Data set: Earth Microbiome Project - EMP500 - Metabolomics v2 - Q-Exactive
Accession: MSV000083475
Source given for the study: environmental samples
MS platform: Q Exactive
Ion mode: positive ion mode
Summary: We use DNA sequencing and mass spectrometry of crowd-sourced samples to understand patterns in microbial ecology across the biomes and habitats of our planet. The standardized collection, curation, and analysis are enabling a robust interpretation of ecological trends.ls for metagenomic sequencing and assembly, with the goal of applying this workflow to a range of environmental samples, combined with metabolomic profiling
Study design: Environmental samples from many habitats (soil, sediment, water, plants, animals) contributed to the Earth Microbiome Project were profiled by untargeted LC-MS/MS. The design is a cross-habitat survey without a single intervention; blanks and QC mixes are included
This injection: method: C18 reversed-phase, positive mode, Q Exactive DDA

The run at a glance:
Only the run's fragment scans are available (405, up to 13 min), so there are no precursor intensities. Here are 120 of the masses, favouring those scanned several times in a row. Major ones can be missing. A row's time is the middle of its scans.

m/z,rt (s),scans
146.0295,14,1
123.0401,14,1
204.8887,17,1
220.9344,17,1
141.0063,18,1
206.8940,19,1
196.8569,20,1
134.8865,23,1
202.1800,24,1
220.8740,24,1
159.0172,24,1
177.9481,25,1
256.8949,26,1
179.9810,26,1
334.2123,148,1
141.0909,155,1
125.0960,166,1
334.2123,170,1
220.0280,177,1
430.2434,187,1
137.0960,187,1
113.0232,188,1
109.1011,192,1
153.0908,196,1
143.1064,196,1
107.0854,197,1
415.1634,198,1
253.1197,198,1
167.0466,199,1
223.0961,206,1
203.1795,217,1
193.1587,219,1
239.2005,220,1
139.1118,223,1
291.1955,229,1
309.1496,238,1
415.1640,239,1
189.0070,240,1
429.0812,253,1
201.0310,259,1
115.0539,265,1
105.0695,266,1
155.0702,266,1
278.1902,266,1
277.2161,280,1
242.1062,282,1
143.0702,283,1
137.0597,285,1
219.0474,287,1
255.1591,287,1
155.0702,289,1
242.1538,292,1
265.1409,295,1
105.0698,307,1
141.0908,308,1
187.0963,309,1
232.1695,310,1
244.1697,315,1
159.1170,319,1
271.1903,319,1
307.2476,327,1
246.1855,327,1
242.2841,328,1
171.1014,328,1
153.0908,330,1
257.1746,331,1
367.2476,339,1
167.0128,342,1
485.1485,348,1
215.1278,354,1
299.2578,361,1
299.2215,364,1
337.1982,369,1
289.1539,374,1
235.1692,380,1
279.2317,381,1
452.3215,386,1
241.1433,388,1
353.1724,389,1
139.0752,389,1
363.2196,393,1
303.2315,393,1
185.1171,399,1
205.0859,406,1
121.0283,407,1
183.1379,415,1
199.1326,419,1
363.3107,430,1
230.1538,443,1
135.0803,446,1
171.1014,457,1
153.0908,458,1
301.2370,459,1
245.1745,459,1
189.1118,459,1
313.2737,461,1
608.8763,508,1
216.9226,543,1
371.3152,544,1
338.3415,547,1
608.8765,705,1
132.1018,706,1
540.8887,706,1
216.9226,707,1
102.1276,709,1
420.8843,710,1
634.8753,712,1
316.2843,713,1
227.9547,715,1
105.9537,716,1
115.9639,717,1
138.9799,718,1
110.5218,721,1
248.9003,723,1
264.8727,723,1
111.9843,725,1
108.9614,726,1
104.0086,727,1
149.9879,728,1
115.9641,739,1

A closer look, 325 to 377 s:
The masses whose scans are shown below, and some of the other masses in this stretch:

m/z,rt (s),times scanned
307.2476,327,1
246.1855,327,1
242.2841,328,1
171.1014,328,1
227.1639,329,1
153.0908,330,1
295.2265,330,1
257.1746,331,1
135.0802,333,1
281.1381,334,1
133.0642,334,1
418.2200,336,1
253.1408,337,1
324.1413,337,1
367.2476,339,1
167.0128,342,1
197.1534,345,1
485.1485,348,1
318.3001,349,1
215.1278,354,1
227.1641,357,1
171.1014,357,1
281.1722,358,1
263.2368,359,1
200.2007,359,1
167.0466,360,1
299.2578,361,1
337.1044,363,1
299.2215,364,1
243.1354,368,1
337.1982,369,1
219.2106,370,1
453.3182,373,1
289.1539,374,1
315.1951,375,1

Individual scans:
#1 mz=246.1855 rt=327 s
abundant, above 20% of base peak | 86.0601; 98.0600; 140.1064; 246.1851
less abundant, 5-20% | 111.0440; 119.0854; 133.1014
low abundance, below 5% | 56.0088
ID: Ion formula C16H24NO+; adduct and structure open.
Annotated peaks: m/z 86.0601 C4H8NO+ loss of C12H16 | m/z 98.0600 C5H8NO+ loss of C11H16 | m/z 119.0854 C9H11+ loss of C7H13NO | m/z 133.1014 C10H13+ loss of C6H11NO | m/z 140.1064 C8H14NO+ loss of C8H10 | m/z 246.1851 C16H24NO+ (precursor)

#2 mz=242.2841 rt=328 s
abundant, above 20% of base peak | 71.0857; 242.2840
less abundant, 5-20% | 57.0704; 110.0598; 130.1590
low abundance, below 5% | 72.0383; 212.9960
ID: Ion formula C16H36N+; adduct and structure open. Likely class: Organonitrogen compounds.
Annotated peaks: m/z 57.0704 C4H9+ loss of C12H27N | m/z 71.0857 C5H11+ loss of C11H25N | m/z 130.1590 C8H20N+ loss of C8H16 | m/z 242.2840 C16H36N+ (precursor)

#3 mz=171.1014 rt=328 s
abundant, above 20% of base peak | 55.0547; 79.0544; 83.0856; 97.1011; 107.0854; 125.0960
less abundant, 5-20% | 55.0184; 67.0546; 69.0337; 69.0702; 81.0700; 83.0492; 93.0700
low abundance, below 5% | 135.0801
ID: Ion formula C9H15O3+; adduct and structure open. Likely class: Lactones.
Annotated peaks: m/z 55.0184 C3H3O+ loss of C6H12O2 | m/z 55.0547 C4H7+ loss of C5H8O3 | m/z 67.0546 C5H7+ loss of C4H8O3 | m/z 69.0337 C4H5O+ loss of C5H10O2 | m/z 69.0702 C5H9+ loss of C4H6O3 | m/z 79.0544 C6H7+ loss of C3H8O3 | m/z 81.0700 C6H9+ loss of C3H6O3 | m/z 83.0492 C5H7O+ loss of C4H8O2 | m/z 83.0856 C6H11+ loss of C3H4O3 | m/z 93.0700 C7H9+ loss of C2H6O3 | m/z 97.1011 C7H13+ loss of C2H2O3 | m/z 107.0854 C8H11+ loss of CH2O2 + H2O | m/z 125.0960 C8H13O+ loss of CH2O2

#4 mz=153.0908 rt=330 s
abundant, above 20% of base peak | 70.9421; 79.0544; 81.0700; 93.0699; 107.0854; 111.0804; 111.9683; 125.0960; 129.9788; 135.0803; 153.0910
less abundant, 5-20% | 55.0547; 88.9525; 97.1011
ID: Ion formula C9H13O2+; adduct and structure open.
Annotated peaks: m/z 55.0547 C4H7+ loss of C5H6O2 | m/z 79.0544 C6H7+ loss of C3H6O2 | m/z 81.0700 C6H9+ loss of C3H4O2 | m/z 93.0699 C7H9+ loss of C2H4O2 | m/z 97.1011 C7H13+ loss of C2O2 | m/z 107.0854 C8H11+ loss of CH2O2 | m/z 111.0804 C7H11O+ loss of C2H2O | m/z 125.0960 C8H13O+ loss of CO | m/z 135.0803 C9H11O+ loss of H2O | m/z 153.0910 C9H13O2+ (precursor)

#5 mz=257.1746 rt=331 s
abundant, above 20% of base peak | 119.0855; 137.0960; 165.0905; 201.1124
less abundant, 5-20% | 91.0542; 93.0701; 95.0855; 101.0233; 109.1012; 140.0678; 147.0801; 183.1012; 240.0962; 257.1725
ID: C14H25O4+; most likely C14H24O4 as [M+H]+. No structure assigned.
Annotated peaks: m/z 91.0542 C7H7+ | m/z 93.0701 C7H9+ loss of C7H16O4 | m/z 95.0855 C7H11+ loss of C7H14O4 | m/z 101.0233 C4H5O3+ loss of C10H20O | m/z 109.1012 C8H13+ loss of C6H12O4 | m/z 119.0855 C9H11+ | m/z 137.0960 C9H13O+ loss of C5H12O3 | m/z 183.1012 C10H15O3+ loss of C4H10O | m/z 201.1124 C10H17O4+ loss of C4H8 | m/z 257.1725 C14H25O4+ (precursor)

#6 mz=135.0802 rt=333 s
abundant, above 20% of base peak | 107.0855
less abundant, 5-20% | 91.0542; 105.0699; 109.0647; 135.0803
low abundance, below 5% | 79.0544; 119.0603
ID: Ion formula C9H11O+; adduct and structure open. Likely class: Benzene and substituted derivatives.
Annotated peaks: m/z 79.0544 C6H7+ loss of C3H4O | m/z 91.0542 C7H7+ loss of C2H4O | m/z 105.0699 C8H9+ loss of CH2O | m/z 107.0855 C8H11+ loss of CO | m/z 109.0647 C7H9O+ loss of C2H2 | m/z 135.0803 C9H11O+ (precursor)

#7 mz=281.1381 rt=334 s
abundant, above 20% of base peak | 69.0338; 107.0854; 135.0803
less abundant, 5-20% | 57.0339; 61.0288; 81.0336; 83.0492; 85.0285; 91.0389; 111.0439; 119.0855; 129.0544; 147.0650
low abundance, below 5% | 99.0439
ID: Ion formula C15H21O5+; adduct and structure open.
Annotated peaks: m/z 57.0339 C3H5O+ | m/z 61.0288 C2H5O2+ | m/z 69.0338 C4H5O+ | m/z 81.0336 C5H5O+ | m/z 83.0492 C5H7O+ loss of C10H14O4 | m/z 85.0285 C4H5O2+ loss of C11H16O3 | m/z 91.0389 C3H7O3+ loss of C12H14O2 | m/z 99.0439 C5H7O2+ loss of C10H14O3 | m/z 107.0854 C8H11+ loss of C7H10O5 | m/z 111.0439 C6H7O2+ loss of C9H14O3 | m/z 119.0855 C9H11+ loss of C6H10O5 | m/z 129.0544 C6H9O3+ loss of C9H12O2 | m/z 135.0803 C9H11O+ loss of C6H10O4 | m/z 147.0650 C6H11O4+ loss of C9H10O
Candidates for C15H22O6 [M+H-H2O]+, with the chance of each: Cc1ccc(C2OC(CO)C(O)C(C(O)CO)O2)cc1C: 0.27 | Cc1ccc(C2OCC(O)C(C(O)C(O)CO)O2)cc1C: 0.09 | Cc1ccc(C2OCC(O)C(C(O)C(O)CO)O2)c(C)c1: 0.07 | none of these: 0.57

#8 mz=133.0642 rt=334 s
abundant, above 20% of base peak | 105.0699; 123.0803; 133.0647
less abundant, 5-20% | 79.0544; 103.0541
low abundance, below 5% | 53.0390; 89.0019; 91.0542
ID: Ion formula C9H9O+; adduct and structure open. Likely class: Benzene and substituted derivatives.
Annotated peaks: m/z 79.0544 C6H7+ loss of C3H2O | m/z 91.0542 C7H7+ loss of C2H2O | m/z 103.0541 C8H7+ loss of CH2O | m/z 105.0699 C8H9+ loss of CO | m/z 133.0647 C9H9O+ (precursor)

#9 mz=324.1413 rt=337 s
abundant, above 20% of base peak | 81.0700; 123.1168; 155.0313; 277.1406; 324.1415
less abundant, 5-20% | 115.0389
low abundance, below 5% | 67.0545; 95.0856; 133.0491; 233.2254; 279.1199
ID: C14H23NNaO6+; most likely C14H23NO6 as [M+Na]+. No structure assigned. Likely class: Fatty Acyls.
Annotated peaks: m/z 81.0700 C6H9+ | m/z 95.0856 C7H11+ | m/z 115.0389 C5H7O3+ | m/z 123.1168 C9H15+ | m/z 155.0313 C5H8NaO4+ loss of C9H15NO2 | m/z 279.1199 C13H20NaO5+ loss of CH3NO | m/z 324.1415 C14H23NNaO6+ (precursor)

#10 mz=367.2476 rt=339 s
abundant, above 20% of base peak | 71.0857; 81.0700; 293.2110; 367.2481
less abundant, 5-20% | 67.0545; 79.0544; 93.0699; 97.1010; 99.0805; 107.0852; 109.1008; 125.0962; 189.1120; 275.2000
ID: Ion formula C21H35O5+; adduct and structure open.
Annotated peaks: m/z 67.0545 C5H7+ | m/z 71.0857 C5H11+ | m/z 79.0544 C6H7+ | m/z 81.0700 C6H9+ | m/z 93.0699 C7H9+ | m/z 97.1010 C7H13+ | m/z 99.0805 C6H11O+ | m/z 107.0852 C8H11+ | m/z 109.1008 C8H13+ | m/z 125.0962 C8H13O+ | m/z 189.1120 C9H17O4+ loss of C12H18O | m/z 275.2000 C18H27O2+ loss of C3H8O3 | m/z 293.2110 C18H29O3+ loss of C3H6O2 | m/z 367.2481 C21H35O5+ (precursor)

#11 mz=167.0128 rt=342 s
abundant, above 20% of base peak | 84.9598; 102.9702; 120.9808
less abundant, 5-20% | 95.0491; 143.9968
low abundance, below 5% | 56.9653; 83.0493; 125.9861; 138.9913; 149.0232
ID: Likely inorganic or metal-containing ion.

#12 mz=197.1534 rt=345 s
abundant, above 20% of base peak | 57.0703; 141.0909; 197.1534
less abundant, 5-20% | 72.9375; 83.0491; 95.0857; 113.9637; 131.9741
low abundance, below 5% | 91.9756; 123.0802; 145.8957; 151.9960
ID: C12H21O2+; most likely C12H20O2 as [M+H]+. No structure assigned.
Annotated peaks: m/z 57.0703 C4H9+ loss of C8H12O2 | m/z 83.0491 C5H7O+ loss of C7H14O | m/z 95.0857 C7H11+ loss of C5H10O2 | m/z 123.0802 C8H11O+ loss of C4H10O | m/z 141.0909 C8H13O2+ loss of C4H8 | m/z 197.1534 C12H21O2+ (precursor)
Candidates for C12H20O2 [M+H]+, with the chance of each: 2-tert-butyl-5,5-dimethylcyclohexane-1,3-dione, CC1(C)CC(=O)C(C(C)(C)C)C(=O)C1: 0.44 | 5,5-dimethyl-3-(2-methylpropoxy)cyclohex-2-en-1-one, CC(C)COC1=CC(=O)CC(C)(C)C1: 0.06 | none of these: 0.50

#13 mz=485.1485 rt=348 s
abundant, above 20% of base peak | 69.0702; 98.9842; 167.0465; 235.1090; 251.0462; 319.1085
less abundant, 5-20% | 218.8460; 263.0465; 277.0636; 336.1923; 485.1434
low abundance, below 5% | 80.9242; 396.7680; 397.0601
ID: Tentative composition C22H31O8P2+.
Annotated peaks: m/z 69.0702 C5H9+ | m/z 98.9842 H4O4P+ | m/z 167.0465 C5H12O4P+ | m/z 235.1090 C10H20O4P+ | m/z 251.0462 C12H12O4P+ | m/z 263.0465 C13H12O4P+ | m/z 319.1085 C17H20O4P+ loss of C5H11O4P | m/z 397.0601 C17H19O7P2+ loss of C5H12O | m/z 485.1434 C22H31O8P2+ (precursor)
Candidates for C22H30O8P2 [M+H]+, with the chance of each: CC1(C)COP(=O)(OCC(C)(C)COP(=O)(Oc2ccccc2)Oc2ccccc2)OC1 (in silico): 0.19 | none of these: 0.81

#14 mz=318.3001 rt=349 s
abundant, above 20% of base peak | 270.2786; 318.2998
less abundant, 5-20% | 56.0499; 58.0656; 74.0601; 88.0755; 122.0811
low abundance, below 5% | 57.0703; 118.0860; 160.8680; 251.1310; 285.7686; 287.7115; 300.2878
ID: Ion formula C18H40NO3+; adduct and structure open. Likely class: Organonitrogen compounds.
Annotated peaks: m/z 56.0499 C3H6N+ | m/z 57.0703 C4H9+ | m/z 58.0656 C3H8N+ | m/z 74.0601 C3H8NO+ | m/z 88.0755 C4H10NO+ | m/z 118.0860 C5H12NO2+ | m/z 122.0811 C4H12NO3+ loss of C14H28 | m/z 270.2786 C17H36NO+ loss of CH4O2 | m/z 318.2998 C18H40NO3+ (precursor)

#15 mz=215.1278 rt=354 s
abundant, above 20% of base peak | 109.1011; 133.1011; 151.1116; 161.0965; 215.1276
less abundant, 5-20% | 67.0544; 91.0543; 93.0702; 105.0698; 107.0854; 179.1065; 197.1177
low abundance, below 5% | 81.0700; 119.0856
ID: A weak lead: FA 11:2;O2, C11H18O4, [M+H]+.
Annotated peaks: m/z 67.0544 C5H7+ loss of C6H12O4 | m/z 81.0700 C6H9+ loss of C5H10O4 | m/z 91.0543 C7H7+ | m/z 93.0702 C7H9+ loss of C4H10O4 | m/z 105.0698 C8H9+ | m/z 107.0854 C8H11+ loss of C3H8O4 | m/z 109.1011 C8H13+ loss of C3H6O4 | m/z 119.0856 C9H11+ | m/z 133.1011 C10H13+ | m/z 151.1116 C10H15O+ loss of CH2O2 + H2O | m/z 161.0965 C11H13O+ loss of 3 H2O | m/z 179.1065 C11H15O2+ loss of 2 H2O | m/z 197.1177 C11H17O3+ loss of H2O | m/z 215.1276 C11H19O4+ (precursor)

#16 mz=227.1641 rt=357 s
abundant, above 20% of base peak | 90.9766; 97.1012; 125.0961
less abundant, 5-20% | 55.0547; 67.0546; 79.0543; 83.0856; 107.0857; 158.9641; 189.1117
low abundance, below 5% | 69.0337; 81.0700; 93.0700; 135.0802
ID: Ion formula C13H23O3+; adduct and structure open.
Annotated peaks: m/z 55.0547 C4H7+ loss of C9H16O3 | m/z 67.0546 C5H7+ loss of C8H16O3 | m/z 69.0337 C4H5O+ loss of C9H18O2 | m/z 79.0543 C6H7+ loss of C7H16O3 | m/z 81.0700 C6H9+ loss of C7H14O3 | m/z 83.0856 C6H11+ loss of C7H12O3 | m/z 93.0700 C7H9+ loss of C6H14O3 | m/z 97.1012 C7H13+ loss of C6H10O3 | m/z 107.0857 C8H11+ loss of C5H12O3 | m/z 125.0961 C8H13O+ loss of C5H10O2
Candidates for C13H24O4 [M+H-H2O]+, with the chance of each: 9-butoxy-9-oxononanoic acid, CCCCOC(=O)CCCCCCCC(=O)O (in silico): 0.11 | 9-(2-methylpropoxy)-9-oxononanoic acid, CC(C)COC(=O)CCCCCCCC(=O)O (in silico): 0.04 | none of these: 0.85

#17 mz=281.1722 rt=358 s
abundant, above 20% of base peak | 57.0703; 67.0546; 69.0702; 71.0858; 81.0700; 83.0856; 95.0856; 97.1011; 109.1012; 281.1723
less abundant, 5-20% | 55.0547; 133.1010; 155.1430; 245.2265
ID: Tentative composition C14H26NaO4+.
Annotated peaks: m/z 55.0547 C4H7+ | m/z 57.0703 C4H9+ | m/z 67.0546 C5H7+ | m/z 69.0702 C5H9+ | m/z 71.0858 C5H11+ | m/z 81.0700 C6H9+ | m/z 83.0856 C6H11+ loss of C8H15NaO4 | m/z 95.0856 C7H11+ loss of C7H15NaO4 | m/z 97.1011 C7H13+ loss of C7H13NaO4 | m/z 109.1012 C8H13+ loss of C6H13NaO4 | m/z 133.1010 C10H13+ | m/z 155.1430 C10H19O+ loss of C4H7NaO3 | m/z 281.1723 C14H26NaO4+ (precursor)

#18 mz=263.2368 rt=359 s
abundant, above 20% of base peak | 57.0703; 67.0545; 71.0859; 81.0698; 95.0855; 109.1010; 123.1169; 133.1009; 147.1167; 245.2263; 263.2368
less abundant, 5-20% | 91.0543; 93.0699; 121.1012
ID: Ion formula C18H31O+; adduct and structure open. Likely class: Fatty Acyls.
Annotated peaks: m/z 57.0703 C4H9+ | m/z 67.0545 C5H7+ loss of C13H24O | m/z 71.0859 C5H11+ loss of C13H20O | m/z 81.0698 C6H9+ loss of C12H22O | m/z 91.0543 C7H7+ loss of C11H24O | m/z 93.0699 C7H9+ loss of C11H22O | m/z 95.0855 C7H11+ loss of C11H20O | m/z 109.1010 C8H13+ loss of C10H18O | m/z 121.1012 C9H13+ loss of C9H18O | m/z 123.1169 C9H15+ loss of C9H16O | m/z 133.1009 C10H13+ loss of C8H18O | m/z 147.1167 C11H15+ loss of C7H16O | m/z 245.2263 C18H29+ loss of H2O | m/z 263.2368 C18H31O+ (precursor)

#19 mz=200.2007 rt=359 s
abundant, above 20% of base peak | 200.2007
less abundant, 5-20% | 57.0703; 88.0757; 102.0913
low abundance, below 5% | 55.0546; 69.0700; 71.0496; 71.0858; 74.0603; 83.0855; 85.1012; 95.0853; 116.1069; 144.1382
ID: [M+H]+ of C12H25NO; probably Dodecanamide, CCCCCCCCCCCC(N)=O or a near isomer. Likely class: Fatty Acyls.
Annotated peaks: m/z 57.0703 C4H9+ loss of C8H17NO | m/z 69.0700 C5H9+ loss of C7H17NO | m/z 71.0496 C4H7O+ loss of C8H19N | m/z 71.0858 C5H11+ loss of C7H15NO | m/z 74.0603 C3H8NO+ loss of C9H18 | m/z 83.0855 C6H11+ loss of C6H15NO | m/z 85.1012 C6H13+ loss of C6H13NO | m/z 88.0757 C4H10NO+ loss of C8H16 | m/z 95.0853 C7H11+ | m/z 102.0913 C5H12NO+ loss of C7H14 | m/z 116.1069 C6H14NO+ loss of C6H12 | m/z 200.2007 C12H26NO+ (precursor)

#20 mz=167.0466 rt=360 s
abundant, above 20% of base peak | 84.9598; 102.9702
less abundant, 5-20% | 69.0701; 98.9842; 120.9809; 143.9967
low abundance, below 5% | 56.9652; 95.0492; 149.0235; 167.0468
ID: Tentative composition C5H12O4P+. This ion alone may not settle the call. Some main peaks are unassigned, so the spectrum may be mixed.

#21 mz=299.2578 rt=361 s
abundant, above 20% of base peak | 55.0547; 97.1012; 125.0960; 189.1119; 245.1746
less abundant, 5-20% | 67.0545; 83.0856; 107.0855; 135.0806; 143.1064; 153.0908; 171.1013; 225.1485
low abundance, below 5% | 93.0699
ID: Ion formula C18H35O3+; adduct and structure open.
Annotated peaks: m/z 55.0547 C4H7+ | m/z 67.0545 C5H7+ | m/z 83.0856 C6H11+ | m/z 93.0699 C7H9+ | m/z 97.1012 C7H13+ | m/z 107.0855 C8H11+ | m/z 125.0960 C8H13O+ loss of C10H22O2 | m/z 135.0806 C9H11O+ | m/z 143.1064 C8H15O2+ loss of C10H20O | m/z 153.0908 C9H13O2+ | m/z 171.1013 C9H15O3+ loss of C9H20

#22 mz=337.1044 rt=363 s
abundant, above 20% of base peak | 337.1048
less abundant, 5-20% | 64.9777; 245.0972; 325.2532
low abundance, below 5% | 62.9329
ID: Tentative composition C18H18NaO5+. A better scan would help confirm this.

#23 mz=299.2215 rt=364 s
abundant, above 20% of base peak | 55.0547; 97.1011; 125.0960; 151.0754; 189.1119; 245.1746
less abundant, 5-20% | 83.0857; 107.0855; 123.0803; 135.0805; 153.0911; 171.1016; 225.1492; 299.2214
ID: Ion formula C17H31O4+; adduct and structure open. Likely class: Fatty Acyls.
Annotated peaks: m/z 55.0547 C4H7+ | m/z 83.0857 C6H11+ | m/z 97.1011 C7H13+ | m/z 107.0855 C8H11+ loss of C9H20O4 | m/z 123.0803 C8H11O+ loss of C9H20O3 | m/z 125.0960 C8H13O+ loss of C9H18O3 | m/z 135.0805 C9H11O+ | m/z 151.0754 C9H11O2+ | m/z 153.0911 C9H13O2+ loss of C8H18O2 | m/z 171.1016 C9H15O3+ loss of C8H16O | m/z 189.1119 C9H17O4+ loss of C8H14 | m/z 225.1492 C13H21O3+ loss of C4H10O | m/z 245.1746 C13H25O4+ loss of C4H6 | m/z 299.2214 C17H31O4+ (precursor)

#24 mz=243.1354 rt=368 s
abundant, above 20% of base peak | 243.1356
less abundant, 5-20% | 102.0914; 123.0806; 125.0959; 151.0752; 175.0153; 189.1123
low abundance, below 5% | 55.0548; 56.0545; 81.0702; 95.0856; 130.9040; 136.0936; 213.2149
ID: Ion formula C14H20NaO2+; adduct and structure open. This ion alone may not settle the call.

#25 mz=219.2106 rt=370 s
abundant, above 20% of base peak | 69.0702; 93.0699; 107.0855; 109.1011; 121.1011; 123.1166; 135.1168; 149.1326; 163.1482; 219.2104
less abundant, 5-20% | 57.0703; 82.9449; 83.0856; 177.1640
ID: Ion formula C16H27+; adduct and structure open.
Annotated peaks: m/z 57.0703 C4H9+ loss of C12H18 | m/z 69.0702 C5H9+ loss of C11H18 | m/z 83.0856 C6H11+ loss of C10H16 | m/z 93.0699 C7H9+ loss of C9H18 | m/z 107.0855 C8H11+ loss of C8H16 | m/z 109.1011 C8H13+ loss of C8H14 | m/z 121.1011 C9H13+ loss of C7H14 | m/z 123.1166 C9H15+ loss of C7H12 | m/z 135.1168 C10H15+ loss of C6H12 | m/z 149.1326 C11H17+ loss of C5H10 | m/z 163.1482 C12H19+ loss of C4H8 | m/z 177.1640 C13H21+ loss of C3H6 | m/z 219.2104 C16H27+ (precursor)

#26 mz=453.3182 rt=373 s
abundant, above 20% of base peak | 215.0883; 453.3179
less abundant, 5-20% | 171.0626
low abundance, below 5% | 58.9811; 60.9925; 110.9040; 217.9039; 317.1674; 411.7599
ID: Tentative composition C24H46NaO6+.
Annotated peaks: m/z 60.9925 CHO3+ | m/z 171.0626 C6H12NaO4+ | m/z 215.0883 C8H16NaO5+ | m/z 453.3179 C24H46NaO6+ (precursor)

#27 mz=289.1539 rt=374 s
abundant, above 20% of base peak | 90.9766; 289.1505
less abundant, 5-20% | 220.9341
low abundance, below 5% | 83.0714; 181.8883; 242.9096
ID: Tentative composition C12H27NaO4P+. A better scan would help confirm this. Some main peaks are unassigned, so the spectrum may be mixed.

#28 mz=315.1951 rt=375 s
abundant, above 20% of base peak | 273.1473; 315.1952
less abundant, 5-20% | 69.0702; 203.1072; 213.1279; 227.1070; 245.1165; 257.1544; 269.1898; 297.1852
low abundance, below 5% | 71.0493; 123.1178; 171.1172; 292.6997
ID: Ion formula C20H27O3+; adduct and structure open.
Annotated peaks: m/z 69.0702 C5H9+ | m/z 71.0493 C4H7O+ | m/z 171.1172 C13H15+ loss of C7H12O3 | m/z 203.1072 C13H15O2+ loss of C7H12O | m/z 213.1279 C15H17O+ loss of C5H10O2 | m/z 227.1070 C15H15O2+ loss of C5H12O | m/z 245.1165 C15H17O3+ loss of C5H10 | m/z 257.1544 C17H21O2+ loss of C3H6O | m/z 269.1898 C19H25O+ loss of CH2O2 | m/z 297.1852 C20H25O2+ loss of H2O | m/z 315.1952 C20H27O3+ (precursor)
Candidates, with the chance of each: 6-hydroxy-5,6-dehydrosugiol, CC(C)c1cc2c(cc1O)C1(C)CCCC(C)(C)C1=C(O)C2=O as [M+H]+: 0.07 | Horminone, CC(C)C1=C(O)C2=C(C(=O)C1=O)C1(C)CCCC(C)(C)C1CC2O as [M+H-H2O]+: 0.07 | salvinolone, CC(C)c1cc2c(c(O)c1O)C1(C)CCCC(C)(C)C1=CC2=O as [M+H]+: 0.05 | none of these: 0.81

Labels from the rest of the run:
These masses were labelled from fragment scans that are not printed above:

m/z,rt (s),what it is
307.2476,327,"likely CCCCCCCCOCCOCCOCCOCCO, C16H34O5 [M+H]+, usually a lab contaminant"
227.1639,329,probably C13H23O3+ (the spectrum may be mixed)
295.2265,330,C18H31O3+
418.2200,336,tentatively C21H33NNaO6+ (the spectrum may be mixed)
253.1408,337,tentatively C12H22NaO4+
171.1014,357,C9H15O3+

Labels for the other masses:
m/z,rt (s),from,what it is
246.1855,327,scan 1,C16H24NO+
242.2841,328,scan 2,C16H36N+
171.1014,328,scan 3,C9H15O3+
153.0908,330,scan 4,C9H13O2+
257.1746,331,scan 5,probably C14H24O4 [M+H]+
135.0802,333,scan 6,C9H11O+
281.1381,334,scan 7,C15H21O5+
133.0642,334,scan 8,C9H9O+
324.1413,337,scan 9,probably C14H23NO6 [M+Na]+
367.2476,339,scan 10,C21H35O5+
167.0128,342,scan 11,probably an inorganic or metal-containing ion
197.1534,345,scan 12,probably C12H20O2 [M+H]+
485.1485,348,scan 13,tentatively C22H31O8P2+
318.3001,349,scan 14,C18H40NO3+
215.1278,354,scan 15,"tentatively FA 11:2;O2, C11H18O4 [M+H]+"
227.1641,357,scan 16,C13H23O3+
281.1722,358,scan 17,tentatively C14H26NaO4+
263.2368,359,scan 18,C18H31O+
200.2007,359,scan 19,"likely Dodecanamide or an isomer, C12H25NO [M+H]+, usually a lab contaminant"
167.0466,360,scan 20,tentatively C5H12O4P+ (the spectrum may be mixed)
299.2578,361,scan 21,C18H35O3+
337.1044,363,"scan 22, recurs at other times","tentatively C18H18NaO5+ (perhaps background, or a peak's tail)"
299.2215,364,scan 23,C17H31O4+
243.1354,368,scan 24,probably C14H20NaO2+
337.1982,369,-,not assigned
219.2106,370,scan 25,C16H27+
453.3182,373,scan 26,tentatively C24H46NaO6+
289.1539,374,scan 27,tentatively C12H27NaO4P+ (the spectrum may be mixed)
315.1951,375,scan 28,C20H27O3+